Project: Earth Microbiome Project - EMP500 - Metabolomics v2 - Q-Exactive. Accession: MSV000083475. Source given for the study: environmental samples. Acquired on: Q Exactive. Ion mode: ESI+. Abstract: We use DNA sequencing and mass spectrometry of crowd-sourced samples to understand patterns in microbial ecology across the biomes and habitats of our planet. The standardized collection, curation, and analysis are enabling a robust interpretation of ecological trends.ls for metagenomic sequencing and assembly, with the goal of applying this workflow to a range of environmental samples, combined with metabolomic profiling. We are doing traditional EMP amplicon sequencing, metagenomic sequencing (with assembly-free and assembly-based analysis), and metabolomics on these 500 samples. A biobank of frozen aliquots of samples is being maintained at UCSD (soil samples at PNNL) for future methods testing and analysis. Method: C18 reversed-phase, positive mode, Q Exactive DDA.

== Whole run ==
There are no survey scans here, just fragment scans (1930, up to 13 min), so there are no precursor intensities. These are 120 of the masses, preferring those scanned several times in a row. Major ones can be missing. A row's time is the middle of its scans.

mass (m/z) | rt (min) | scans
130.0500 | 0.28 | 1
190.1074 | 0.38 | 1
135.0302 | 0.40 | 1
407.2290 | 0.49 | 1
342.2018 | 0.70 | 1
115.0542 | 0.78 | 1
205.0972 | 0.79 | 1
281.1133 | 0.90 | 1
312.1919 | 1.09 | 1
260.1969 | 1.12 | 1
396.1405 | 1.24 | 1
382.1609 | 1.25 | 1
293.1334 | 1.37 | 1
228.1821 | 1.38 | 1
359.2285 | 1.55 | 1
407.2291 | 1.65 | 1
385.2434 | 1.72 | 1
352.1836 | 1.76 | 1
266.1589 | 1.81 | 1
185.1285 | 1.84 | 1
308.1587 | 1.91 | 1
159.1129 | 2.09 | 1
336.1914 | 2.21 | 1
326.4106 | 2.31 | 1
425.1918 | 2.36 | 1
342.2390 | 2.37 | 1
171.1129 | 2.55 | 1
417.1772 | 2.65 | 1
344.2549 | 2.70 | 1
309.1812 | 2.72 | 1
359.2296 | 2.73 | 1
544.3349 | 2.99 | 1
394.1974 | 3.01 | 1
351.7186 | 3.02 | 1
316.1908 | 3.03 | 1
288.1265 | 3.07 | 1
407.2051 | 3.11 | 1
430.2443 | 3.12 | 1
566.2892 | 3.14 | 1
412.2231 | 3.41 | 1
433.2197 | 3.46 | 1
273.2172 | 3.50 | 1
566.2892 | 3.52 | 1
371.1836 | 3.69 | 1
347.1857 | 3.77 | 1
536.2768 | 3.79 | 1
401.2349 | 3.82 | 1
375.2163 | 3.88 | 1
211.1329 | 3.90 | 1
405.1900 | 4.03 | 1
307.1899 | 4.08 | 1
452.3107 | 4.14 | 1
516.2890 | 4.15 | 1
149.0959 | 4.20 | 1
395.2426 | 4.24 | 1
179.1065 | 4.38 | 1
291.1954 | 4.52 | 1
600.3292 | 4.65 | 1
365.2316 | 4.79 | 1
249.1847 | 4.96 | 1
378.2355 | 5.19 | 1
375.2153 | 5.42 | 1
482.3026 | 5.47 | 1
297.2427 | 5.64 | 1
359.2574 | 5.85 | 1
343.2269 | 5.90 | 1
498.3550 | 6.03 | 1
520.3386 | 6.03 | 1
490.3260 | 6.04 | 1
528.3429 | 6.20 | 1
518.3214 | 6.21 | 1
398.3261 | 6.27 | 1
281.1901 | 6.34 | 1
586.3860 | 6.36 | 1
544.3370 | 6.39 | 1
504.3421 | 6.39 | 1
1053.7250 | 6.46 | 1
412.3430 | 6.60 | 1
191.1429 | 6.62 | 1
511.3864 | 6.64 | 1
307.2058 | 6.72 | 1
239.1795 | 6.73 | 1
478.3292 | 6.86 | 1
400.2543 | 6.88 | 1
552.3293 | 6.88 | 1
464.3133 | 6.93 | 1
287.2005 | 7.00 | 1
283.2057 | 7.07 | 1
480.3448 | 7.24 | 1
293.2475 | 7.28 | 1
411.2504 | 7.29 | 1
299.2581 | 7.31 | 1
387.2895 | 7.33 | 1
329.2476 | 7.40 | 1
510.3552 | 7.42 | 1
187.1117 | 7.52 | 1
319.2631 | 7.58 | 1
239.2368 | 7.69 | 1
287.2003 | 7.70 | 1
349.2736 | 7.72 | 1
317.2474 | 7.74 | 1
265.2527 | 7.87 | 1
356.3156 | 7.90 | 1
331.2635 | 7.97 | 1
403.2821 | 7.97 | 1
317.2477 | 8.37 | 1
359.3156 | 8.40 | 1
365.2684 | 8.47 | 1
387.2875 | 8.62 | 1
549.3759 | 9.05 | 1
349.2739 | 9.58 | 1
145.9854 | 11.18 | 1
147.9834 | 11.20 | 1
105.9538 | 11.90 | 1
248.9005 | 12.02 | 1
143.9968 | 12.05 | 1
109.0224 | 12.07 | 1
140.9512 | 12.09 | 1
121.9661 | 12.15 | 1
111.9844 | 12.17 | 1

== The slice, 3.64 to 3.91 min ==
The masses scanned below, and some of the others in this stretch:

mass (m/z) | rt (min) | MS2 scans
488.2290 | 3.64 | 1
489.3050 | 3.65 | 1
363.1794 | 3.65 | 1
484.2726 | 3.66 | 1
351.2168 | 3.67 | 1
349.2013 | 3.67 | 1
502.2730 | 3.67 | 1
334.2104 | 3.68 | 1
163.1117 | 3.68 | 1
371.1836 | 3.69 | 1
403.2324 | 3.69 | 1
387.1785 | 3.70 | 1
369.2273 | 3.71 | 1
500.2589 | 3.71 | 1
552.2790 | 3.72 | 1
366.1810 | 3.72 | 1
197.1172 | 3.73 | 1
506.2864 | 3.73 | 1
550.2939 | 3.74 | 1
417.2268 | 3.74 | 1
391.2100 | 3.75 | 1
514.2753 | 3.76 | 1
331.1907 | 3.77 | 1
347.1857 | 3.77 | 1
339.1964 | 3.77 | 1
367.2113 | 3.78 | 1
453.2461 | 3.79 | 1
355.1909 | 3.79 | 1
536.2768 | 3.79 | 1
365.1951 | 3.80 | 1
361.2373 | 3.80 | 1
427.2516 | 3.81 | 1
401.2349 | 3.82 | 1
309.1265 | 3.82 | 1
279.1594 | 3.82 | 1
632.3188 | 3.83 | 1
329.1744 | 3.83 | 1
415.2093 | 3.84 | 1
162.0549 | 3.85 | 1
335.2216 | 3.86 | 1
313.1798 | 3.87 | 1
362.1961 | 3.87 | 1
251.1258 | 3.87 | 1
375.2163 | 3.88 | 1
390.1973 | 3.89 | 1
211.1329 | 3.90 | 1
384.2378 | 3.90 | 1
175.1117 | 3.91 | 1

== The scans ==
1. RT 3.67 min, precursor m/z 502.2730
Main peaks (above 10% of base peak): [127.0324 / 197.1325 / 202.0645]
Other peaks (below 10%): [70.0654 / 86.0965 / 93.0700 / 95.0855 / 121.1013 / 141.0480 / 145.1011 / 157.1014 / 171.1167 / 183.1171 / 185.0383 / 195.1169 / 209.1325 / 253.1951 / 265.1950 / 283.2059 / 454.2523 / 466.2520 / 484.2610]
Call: Formula candidates: C27H40N3O4S+ 0.68. Top candidate: [M+H]+ of C27H39N3O4S. Under C27H40N3O4S+: fragment formulas: 466.2520 C27H36N3O2S+, 454.2523 C26H36N3O2S+, 283.2059 C20H27O+, 253.1951 C19H25+, 197.1325 C15H17+, 183.1171 C14H15+, 171.1167 C13H15+, 157.1014 C12H13+, 145.1011 C11H13+, 141.0480 C6H9N2S+, 127.0324 C5H7N2S+, 121.1013 C9H13+, 95.0855 C7H11+, 93.0700 C7H9+, 86.0965 C5H12N+, 70.0654 C4H8N+.

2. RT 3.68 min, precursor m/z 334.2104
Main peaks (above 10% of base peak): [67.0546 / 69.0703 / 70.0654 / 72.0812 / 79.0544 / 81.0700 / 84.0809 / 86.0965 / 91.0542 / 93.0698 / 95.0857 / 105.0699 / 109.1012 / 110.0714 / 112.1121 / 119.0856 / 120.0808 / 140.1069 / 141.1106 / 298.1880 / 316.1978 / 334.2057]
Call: Low-mass fragments fit 140.1069 C8H14NO+, 120.0808 C8H10N+, 119.0856 C9H11+, 112.1121 C7H14N+, 110.0714 C5H8N3+, 109.1012 C8H13+, 105.0699 C8H9+, 95.0857 C7H11+, 93.0698 C7H9+, 91.0542 C7H7+, 86.0965 C5H12N+, 84.0809 C5H10N+, 81.0700 C6H9+, 79.0544 C6H7+, 72.0812 C4H10N+, 70.0654 C4H8N+, 69.0703 C5H9+, 67.0546 C5H7+. Commonly read as 120.0808 (phenylalanine immonium), 110.0714 (histidine immonium), 91.0542 (benzyl or tropylium), though other structures fit. Formula candidates: C16H29N3NaO3+ 0.09.

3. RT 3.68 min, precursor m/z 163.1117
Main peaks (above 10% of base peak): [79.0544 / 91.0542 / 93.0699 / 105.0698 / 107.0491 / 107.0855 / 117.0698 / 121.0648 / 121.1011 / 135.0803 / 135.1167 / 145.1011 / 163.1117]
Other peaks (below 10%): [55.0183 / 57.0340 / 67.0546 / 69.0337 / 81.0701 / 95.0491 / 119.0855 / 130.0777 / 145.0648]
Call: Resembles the [M+H-2H2O]+ spectrum of Dihydrojasmonic Acid (CCCCCC1C(=O)CCC1CC(=O)O, m/z 177.1274); the precursor differs by -CH2. 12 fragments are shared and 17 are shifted. Ion formula C11H15O+. The scaffold is a hypothesis.
Annotated peaks:
55.0183 C3H3O+
57.0340 C3H5O+
67.0546 C5H7+ (loss of C6H8O)
69.0337 C4H5O+ (loss of C7H10)
79.0544 C6H7+ (loss of C5H8O)
81.0701 C6H9+ (loss of C5H6O)
91.0542 C7H7+ (loss of C4H8O)
93.0699 C7H9+ (loss of C4H6O)
95.0491 C6H7O+ (loss of C5H8)
105.0698 C8H9+ (loss of C3H6O)
107.0491 C7H7O+ (loss of C4H8)
107.0855 C8H11+ (loss of C3H4O)
117.0698 C9H9+ (loss of C2H6O)
119.0855 C9H11+ (loss of C2H4O)
121.0648 C8H9O+ (loss of C3H6)
121.1011 C9H13+ (loss of C2H2O)
130.0777 C10H10+•
135.0803 C9H11O+ (loss of C2H4)
135.1167 C10H15+ (loss of CO)
145.1011 C11H13+ (loss of H2O)
163.1117 C11H15O+ (precursor)

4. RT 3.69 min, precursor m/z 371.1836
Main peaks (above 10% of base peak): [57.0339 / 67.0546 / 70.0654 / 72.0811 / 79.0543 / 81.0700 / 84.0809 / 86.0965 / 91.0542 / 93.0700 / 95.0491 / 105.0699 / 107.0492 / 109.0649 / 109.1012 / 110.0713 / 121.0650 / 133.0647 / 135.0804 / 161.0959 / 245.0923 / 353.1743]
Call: Low-mass fragments fit 135.0804 C9H11O+, 121.0650 C8H9O+, 110.0713 C5H8N3+, 109.1012 C8H13+, 109.0649 C7H9O+, 107.0492 C7H7O+, 105.0699 C8H9+, 95.0491 C6H7O+, 93.0700 C7H9+, 91.0542 C7H7+, 86.0965 C5H12N+, 84.0809 C5H10N+, 81.0700 C6H9+, 79.0543 C6H7+, 72.0811 C4H10N+, 70.0654 C4H8N+, 67.0546 C5H7+, 57.0339 C3H5O+. Commonly read as 110.0713 (histidine immonium), 91.0542 (benzyl or tropylium), 84.0809 (lysine or pipecolate immonium), though other structures fit.

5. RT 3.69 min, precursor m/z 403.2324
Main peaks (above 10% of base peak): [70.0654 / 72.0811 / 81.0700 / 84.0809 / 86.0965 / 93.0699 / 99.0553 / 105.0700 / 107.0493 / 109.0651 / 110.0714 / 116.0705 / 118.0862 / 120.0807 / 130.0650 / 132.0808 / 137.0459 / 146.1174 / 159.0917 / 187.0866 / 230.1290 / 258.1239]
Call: Low-mass fragments fit 159.0917 C10H11N2+, 146.1174 C7H16NO2+, 137.0459 C5H5N4O+, 132.0808 C9H10N+, 130.0650 C9H8N+, 120.0807 C8H10N+, 118.0862 C5H12NO2+, 116.0705 C5H10NO2+, 110.0714 C5H8N3+, 109.0651 C7H9O+, 107.0493 C7H7O+, 105.0700 C8H9+, 99.0553 C4H7N2O+, 93.0699 C7H9+, 86.0965 C5H12N+, 84.0809 C5H10N+, 81.0700 C6H9+, 72.0811 C4H10N+, 70.0654 C4H8N+. Commonly read as 159.0917 (tryptophan immonium), 130.0650 (indole methylene), 120.0807 (phenylalanine immonium), though other structures fit.

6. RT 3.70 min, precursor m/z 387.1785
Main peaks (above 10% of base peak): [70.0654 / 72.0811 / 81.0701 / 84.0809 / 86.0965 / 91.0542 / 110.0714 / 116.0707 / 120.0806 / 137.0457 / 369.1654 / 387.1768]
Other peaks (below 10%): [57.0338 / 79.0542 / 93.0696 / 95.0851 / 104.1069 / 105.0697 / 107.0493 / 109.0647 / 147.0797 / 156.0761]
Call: Low-mass fragments fit 137.0457 C5H5N4O+, 120.0806 C8H10N+, 116.0707 C5H10NO2+, 110.0714 C5H8N3+, 109.0647 C7H9O+, 107.0493 C7H7O+, 105.0697 C8H9+, 104.1069 C5H14NO+, 95.0851 C7H11+, 93.0696 C7H9+, 91.0542 C7H7+, 86.0965 C5H12N+, 84.0809 C5H10N+, 81.0701 C6H9+, 79.0542 C6H7+, 72.0811 C4H10N+, 70.0654 C4H8N+, 57.0338 C3H5O+. Commonly read as 120.0806 (phenylalanine immonium), 110.0714 (histidine immonium), 104.1069 (choline), though other structures fit. Formula candidates: C18H23N6O4+ 0.12.

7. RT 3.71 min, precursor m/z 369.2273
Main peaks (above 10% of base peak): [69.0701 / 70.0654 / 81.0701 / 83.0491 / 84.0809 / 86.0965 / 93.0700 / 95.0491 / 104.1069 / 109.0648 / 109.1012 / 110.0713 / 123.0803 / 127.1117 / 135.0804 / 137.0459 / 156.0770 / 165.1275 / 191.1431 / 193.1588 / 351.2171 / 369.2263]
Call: Precursor loses H2O to 351.2171. Formula candidates: C21H29N4O2+ 0.55. Top candidate: [M+H]+ of C21H28N4O2. Under C21H29N4O2+: fragments: 351.2171 C21H27N4O+, 193.1588 C13H21O+, 191.1431 C13H19O+, 165.1275 C11H17O+, 156.0770 C6H10N3O2+, 137.0459 C5H5N4O+, 135.0804 C9H11O+, 127.1117 C8H15O+, 123.0803 C8H11O+, 110.0713 C5H8N3+, 109.1012 C8H13+, 109.0648 C7H9O+, 104.1069 C5H14NO+, 95.0491 C6H7O+, 93.0700 C7H9+, 86.0965 C5H12N+, 84.0809 C5H10N+, 83.0491 C5H7O+, 81.0701 C6H9+, 70.0654 C4H8N+, 69.0701 C5H9+.

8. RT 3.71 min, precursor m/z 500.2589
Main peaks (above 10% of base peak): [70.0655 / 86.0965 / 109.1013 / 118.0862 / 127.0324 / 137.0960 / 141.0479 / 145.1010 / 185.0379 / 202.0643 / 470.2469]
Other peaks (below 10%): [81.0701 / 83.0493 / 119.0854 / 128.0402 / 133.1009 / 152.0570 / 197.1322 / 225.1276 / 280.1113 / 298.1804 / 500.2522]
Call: Low-mass fragments fit 145.1010 C11H13+, 137.0960 C9H13O+, 133.1009 C10H13+, 119.0854 C9H11+, 118.0862 C5H12NO2+, 109.1013 C8H13+, 86.0965 C5H12N+, 83.0493 C5H7O+, 81.0701 C6H9+, 70.0655 C4H8N+. Formula candidates: C27H38N3O4S+ 0.12.

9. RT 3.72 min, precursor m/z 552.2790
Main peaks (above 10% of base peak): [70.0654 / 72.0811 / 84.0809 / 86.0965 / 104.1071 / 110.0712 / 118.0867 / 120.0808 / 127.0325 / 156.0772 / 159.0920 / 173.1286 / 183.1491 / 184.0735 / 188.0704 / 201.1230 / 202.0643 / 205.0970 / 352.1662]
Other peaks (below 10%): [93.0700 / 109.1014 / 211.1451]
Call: Low-mass fragments fit 173.1286 C8H17N2O2+, 159.0920 C10H11N2+, 156.0772 C6H10N3O2+, 120.0808 C8H10N+, 118.0867 C5H12NO2+, 110.0712 C5H8N3+, 109.1014 C8H13+, 104.1071 C5H14NO+, 93.0700 C7H9+, 86.0965 C5H12N+, 84.0809 C5H10N+, 72.0811 C4H10N+, 70.0654 C4H8N+. Commonly read as 120.0808 (phenylalanine immonium), 110.0712 (histidine immonium), 104.1071 (choline), though other structures fit.

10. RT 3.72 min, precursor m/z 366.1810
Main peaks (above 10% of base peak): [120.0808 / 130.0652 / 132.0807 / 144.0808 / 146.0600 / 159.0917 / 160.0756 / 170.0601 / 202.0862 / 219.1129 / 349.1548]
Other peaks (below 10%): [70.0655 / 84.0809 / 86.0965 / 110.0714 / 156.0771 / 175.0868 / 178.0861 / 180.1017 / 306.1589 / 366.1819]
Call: Ion C21H24N3O3+, likely [M+H]+ of C21H23N3O3; structure open.
Annotated peaks:
86.0965 C5H12N+
120.0808 C8H10N+
130.0652 C9H8N+
132.0807 C9H10N+
144.0808 C10H10N+
146.0600 C9H8NO+
159.0917 C10H11N2+
160.0756 C10H10NO+
170.0601 C11H8NO+
175.0868 C10H11N2O+
178.0861 C10H12NO2+
202.0862 C12H12NO2+
219.1129 C12H15N2O2+
349.1548 C21H21N2O3+ (loss of NH3)
366.1819 C21H24N3O3+ (precursor)
Ranked candidates for C21H23N3O3 [M+H]+:
COC(=O)C(Cc1ccccc1)NC(=O)C(N)Cc1c[nH]c2ccccc12 (in silico) (0.15)
COC(=O)C(Cc1c[nH]c2ccccc12)NC(=O)C(N)Cc1ccccc1 (0.12)
none of these (0.73)

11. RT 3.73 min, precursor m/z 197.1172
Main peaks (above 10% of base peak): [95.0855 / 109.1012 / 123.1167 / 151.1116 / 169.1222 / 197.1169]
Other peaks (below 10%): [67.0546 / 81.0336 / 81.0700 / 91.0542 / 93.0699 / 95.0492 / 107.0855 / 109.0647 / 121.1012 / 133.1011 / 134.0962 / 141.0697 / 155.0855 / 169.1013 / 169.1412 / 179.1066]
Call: Ion formula C11H17O3+; adduct and structure open.
Annotated peaks:
67.0546 C5H7+
81.0700 C6H9+
93.0699 C7H9+
95.0855 C7H11+
107.0855 C8H11+ (loss of C3H6O3)
109.1012 C8H13+ (loss of C3H4O3)
121.1012 C9H13+ (loss of C2H4O3)
123.1167 C9H15+ (loss of C2H2O3)
133.1011 C10H13+ (loss of CH2O2 + H2O)
151.1116 C10H15O+ (loss of CH2O2)
169.1222 C10H17O2+ (loss of CO)
179.1066 C11H15O2+ (loss of H2O)
197.1169 C11H17O3+ (precursor)

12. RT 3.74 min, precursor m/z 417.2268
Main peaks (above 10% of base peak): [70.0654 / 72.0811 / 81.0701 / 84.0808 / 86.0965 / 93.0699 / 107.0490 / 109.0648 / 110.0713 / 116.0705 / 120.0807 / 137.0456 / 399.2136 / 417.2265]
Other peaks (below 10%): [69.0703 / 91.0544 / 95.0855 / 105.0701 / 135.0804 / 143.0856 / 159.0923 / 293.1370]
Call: Low-mass fragments fit 143.0856 C11H11+, 137.0456 C5H5N4O+, 135.0804 C9H11O+, 120.0807 C8H10N+, 116.0705 C5H10NO2+, 110.0713 C5H8N3+, 109.0648 C7H9O+, 107.0490 C7H7O+, 105.0701 C8H9+, 95.0855 C7H11+, 93.0699 C7H9+, 91.0544 C7H7+, 86.0965 C5H12N+, 84.0808 C5H10N+, 81.0701 C6H9+, 72.0811 C4H10N+, 70.0654 C4H8N+, 69.0703 C5H9+. Commonly read as 120.0807 (phenylalanine immonium), 110.0713 (histidine immonium), 91.0544 (benzyl or tropylium), though other structures fit.

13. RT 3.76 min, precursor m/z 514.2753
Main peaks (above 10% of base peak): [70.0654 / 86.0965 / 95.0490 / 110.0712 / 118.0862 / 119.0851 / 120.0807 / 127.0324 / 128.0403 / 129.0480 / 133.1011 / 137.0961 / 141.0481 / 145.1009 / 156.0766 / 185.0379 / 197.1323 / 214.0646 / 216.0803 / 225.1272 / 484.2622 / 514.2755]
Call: Low-mass fragments fit 156.0766 C6H10N3O2+, 145.1009 C11H13+, 137.0961 C9H13O+, 133.1011 C10H13+, 120.0807 C8H10N+, 119.0851 C9H11+, 118.0862 C5H12NO2+, 110.0712 C5H8N3+, 95.0490 C6H7O+, 86.0965 C5H12N+, 70.0654 C4H8N+. Commonly read as 120.0807 (phenylalanine immonium), 110.0712 (histidine immonium), 70.0654 (proline immonium), though other structures fit.

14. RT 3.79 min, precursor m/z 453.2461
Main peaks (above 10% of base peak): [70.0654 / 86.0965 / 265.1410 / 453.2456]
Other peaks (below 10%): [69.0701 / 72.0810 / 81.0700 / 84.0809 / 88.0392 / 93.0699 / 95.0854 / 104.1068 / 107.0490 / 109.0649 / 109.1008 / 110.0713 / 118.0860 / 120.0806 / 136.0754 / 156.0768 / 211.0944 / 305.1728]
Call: Low-mass fragments fit 118.0860 C5H12NO2+, 110.0713 C5H8N3+, 86.0965 C5H12N+, 84.0809 C5H10N+, 70.0654 C4H8N+. Formula candidates: C20H33N6O6+ 0.26.

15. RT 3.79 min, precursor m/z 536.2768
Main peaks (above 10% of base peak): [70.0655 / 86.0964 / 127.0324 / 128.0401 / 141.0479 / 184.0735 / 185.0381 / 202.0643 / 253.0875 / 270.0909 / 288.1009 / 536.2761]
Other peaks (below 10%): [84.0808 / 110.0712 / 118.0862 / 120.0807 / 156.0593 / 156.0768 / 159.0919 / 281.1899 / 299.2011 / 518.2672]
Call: Low-mass fragments fit 159.0919 C10H11N2+, 156.0768 C6H10N3O2+, 120.0807 C8H10N+, 118.0862 C5H12NO2+, 110.0712 C5H8N3+, 86.0964 C5H12N+, 84.0808 C5H10N+, 70.0655 C4H8N+.

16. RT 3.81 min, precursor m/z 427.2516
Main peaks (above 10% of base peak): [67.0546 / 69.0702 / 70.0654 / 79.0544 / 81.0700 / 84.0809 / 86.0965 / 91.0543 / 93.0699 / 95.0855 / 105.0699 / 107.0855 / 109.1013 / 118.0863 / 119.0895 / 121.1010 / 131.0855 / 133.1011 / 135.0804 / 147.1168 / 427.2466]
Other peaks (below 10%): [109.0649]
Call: Low-mass fragments fit 147.1168 C11H15+, 135.0804 C9H11O+, 133.1011 C10H13+, 131.0855 C10H11+, 121.1010 C9H13+, 118.0863 C5H12NO2+, 109.1013 C8H13+, 109.0649 C7H9O+, 107.0855 C8H11+, 105.0699 C8H9+, 95.0855 C7H11+, 93.0699 C7H9+, 91.0543 C7H7+, 86.0965 C5H12N+, 84.0809 C5H10N+, 81.0700 C6H9+, 79.0544 C6H7+, 70.0654 C4H8N+, 69.0702 C5H9+, 67.0546 C5H7+. Commonly read as 91.0543 (benzyl or tropylium), 70.0654 (proline immonium), though other structures fit.

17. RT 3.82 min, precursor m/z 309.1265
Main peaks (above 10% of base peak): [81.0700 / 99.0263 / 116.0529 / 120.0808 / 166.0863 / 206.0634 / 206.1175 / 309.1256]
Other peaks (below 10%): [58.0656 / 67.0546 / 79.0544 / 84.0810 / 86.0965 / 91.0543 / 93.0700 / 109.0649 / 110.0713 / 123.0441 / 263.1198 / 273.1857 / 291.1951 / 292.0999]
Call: Ion C15H21N2O3S+, likely [M+H]+ of C15H20N2O3S; structure open.
Annotated peaks:
58.0656 C3H8N+
67.0546 C5H7+
79.0544 C6H7+
81.0700 C6H9+
84.0810 C5H10N+
86.0965 C5H12N+
91.0543 C7H7+
93.0700 C7H9+
99.0263 C5H7S+
109.0649 C7H9O+
116.0529 C5H10NS+
120.0808 C8H10N+
123.0441 C7H7O2+
166.0863 C9H12NO2+
206.0634 C11H12NOS+
206.1175 C12H16NO2+
292.0999 C15H18NO3S+ (loss of NH3)
309.1256 C15H21N2O3S+ (precursor)

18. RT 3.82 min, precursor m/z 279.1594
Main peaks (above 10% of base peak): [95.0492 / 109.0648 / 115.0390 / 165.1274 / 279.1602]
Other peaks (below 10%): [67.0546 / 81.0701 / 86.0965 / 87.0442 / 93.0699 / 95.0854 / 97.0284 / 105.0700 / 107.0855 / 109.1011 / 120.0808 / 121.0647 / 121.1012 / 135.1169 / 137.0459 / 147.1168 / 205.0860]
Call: Ion formula C16H23O4+; adduct and structure open.
Annotated peaks:
67.0546 C5H7+
81.0701 C6H9+
87.0442 C4H7O2+
93.0699 C7H9+
95.0492 C6H7O+
95.0854 C7H11+
97.0284 C5H5O2+
107.0855 C8H11+
109.0648 C7H9O+
115.0390 C5H7O3+
121.1012 C9H13+
135.1169 C10H15+
147.1168 C11H15+
165.1274 C11H17O+
205.0860 C12H13O3+ (loss of C4H10O)
279.1602 C16H23O4+ (precursor)

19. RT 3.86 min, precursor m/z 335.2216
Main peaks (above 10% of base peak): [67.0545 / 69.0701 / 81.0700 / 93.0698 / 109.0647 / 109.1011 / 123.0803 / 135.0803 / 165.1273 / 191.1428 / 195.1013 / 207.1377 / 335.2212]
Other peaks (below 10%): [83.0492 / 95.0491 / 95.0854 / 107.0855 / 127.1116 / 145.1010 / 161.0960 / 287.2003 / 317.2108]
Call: Ion formula C20H31O4+; adduct and structure open.
Annotated peaks:
67.0545 C5H7+
69.0701 C5H9+
81.0700 C6H9+
83.0492 C5H7O+
93.0698 C7H9+
95.0491 C6H7O+
95.0854 C7H11+
107.0855 C8H11+
109.0647 C7H9O+
109.1011 C8H13+
123.0803 C8H11O+
127.1116 C8H15O+
135.0803 C9H11O+
145.1010 C11H13+
161.0960 C11H13O+
165.1273 C11H17O+
191.1428 C13H19O+
195.1013 C11H15O3+
207.1377 C13H19O2+
287.2003 C19H27O2+ (loss of CH4O2)
317.2108 C20H29O3+ (loss of H2O)
335.2212 C20H31O4+ (precursor)

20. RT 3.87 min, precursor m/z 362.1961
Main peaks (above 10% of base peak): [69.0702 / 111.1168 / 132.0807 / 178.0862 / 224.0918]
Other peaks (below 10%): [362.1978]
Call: Ion C20H28NO5+, likely [M+H]+ of C20H27NO5; structure open.
Annotated peaks:
69.0702 C5H9+
111.1168 C8H15+
132.0807 C9H10N+
178.0862 C10H12NO2+
224.0918 C11H14NO4+
362.1978 C20H28NO5+ (precursor)

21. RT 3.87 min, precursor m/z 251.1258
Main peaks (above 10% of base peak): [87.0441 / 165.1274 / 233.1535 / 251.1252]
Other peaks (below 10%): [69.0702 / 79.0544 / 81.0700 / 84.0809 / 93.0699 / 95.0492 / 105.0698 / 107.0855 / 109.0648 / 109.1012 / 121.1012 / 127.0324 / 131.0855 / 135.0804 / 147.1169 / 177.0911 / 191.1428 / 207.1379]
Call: Ion formula C12H20NaO4+; adduct and structure open. Another ion of the same compound would help confirm this.
Annotated peaks:
69.0702 C5H9+
79.0544 C6H7+
81.0700 C6H9+
87.0441 C4H7O2+
93.0699 C7H9+
95.0492 C6H7O+
105.0698 C8H9+
107.0855 C8H11+
109.0648 C7H9O+
109.1012 C8H13+
121.1012 C9H13+
131.0855 C10H11+
135.0804 C9H11O+
147.1169 C11H15+
165.1274 C11H17O+ (loss of CH3NaO3)
177.0911 C11H13O2+
251.1252 C12H20NaO4+ (precursor)

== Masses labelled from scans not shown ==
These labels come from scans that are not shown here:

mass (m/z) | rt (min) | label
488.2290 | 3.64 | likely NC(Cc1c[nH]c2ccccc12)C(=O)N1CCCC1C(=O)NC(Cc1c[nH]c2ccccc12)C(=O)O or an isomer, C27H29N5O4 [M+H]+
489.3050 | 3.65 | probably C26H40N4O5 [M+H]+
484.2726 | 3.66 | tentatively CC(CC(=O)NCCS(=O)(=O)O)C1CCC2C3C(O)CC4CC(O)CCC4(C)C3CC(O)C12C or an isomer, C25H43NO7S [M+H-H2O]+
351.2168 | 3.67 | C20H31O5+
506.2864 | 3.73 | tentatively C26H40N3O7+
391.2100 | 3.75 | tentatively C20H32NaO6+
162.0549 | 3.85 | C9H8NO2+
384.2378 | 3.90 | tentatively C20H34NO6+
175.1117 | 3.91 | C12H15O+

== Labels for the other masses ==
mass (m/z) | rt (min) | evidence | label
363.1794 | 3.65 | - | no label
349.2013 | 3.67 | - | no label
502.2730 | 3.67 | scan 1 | no label
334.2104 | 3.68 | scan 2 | no label
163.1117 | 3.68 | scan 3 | C11H15O+
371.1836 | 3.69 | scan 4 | no label
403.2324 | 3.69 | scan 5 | no label
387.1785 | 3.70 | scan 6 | no label
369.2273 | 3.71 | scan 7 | no label
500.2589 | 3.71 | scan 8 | no label
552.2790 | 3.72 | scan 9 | no label
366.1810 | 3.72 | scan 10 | probably C21H23N3O3 [M+H]+
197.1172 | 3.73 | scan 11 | C11H17O3+
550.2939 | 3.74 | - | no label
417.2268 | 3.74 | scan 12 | no label
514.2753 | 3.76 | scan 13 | no label
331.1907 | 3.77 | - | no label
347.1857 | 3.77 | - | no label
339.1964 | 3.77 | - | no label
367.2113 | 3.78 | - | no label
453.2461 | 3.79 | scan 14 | no label
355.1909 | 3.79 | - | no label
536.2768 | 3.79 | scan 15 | no label
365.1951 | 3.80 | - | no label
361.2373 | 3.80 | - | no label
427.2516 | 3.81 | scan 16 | no label
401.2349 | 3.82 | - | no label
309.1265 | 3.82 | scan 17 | probably C15H20N2O3S [M+H]+
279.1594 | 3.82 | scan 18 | C16H23O4+
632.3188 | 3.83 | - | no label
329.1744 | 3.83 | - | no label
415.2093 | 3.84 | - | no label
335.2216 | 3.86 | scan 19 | C20H31O4+
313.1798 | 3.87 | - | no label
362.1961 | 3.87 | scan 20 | probably C20H27NO5 [M+H]+
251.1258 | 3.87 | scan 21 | probably C12H20NaO4+
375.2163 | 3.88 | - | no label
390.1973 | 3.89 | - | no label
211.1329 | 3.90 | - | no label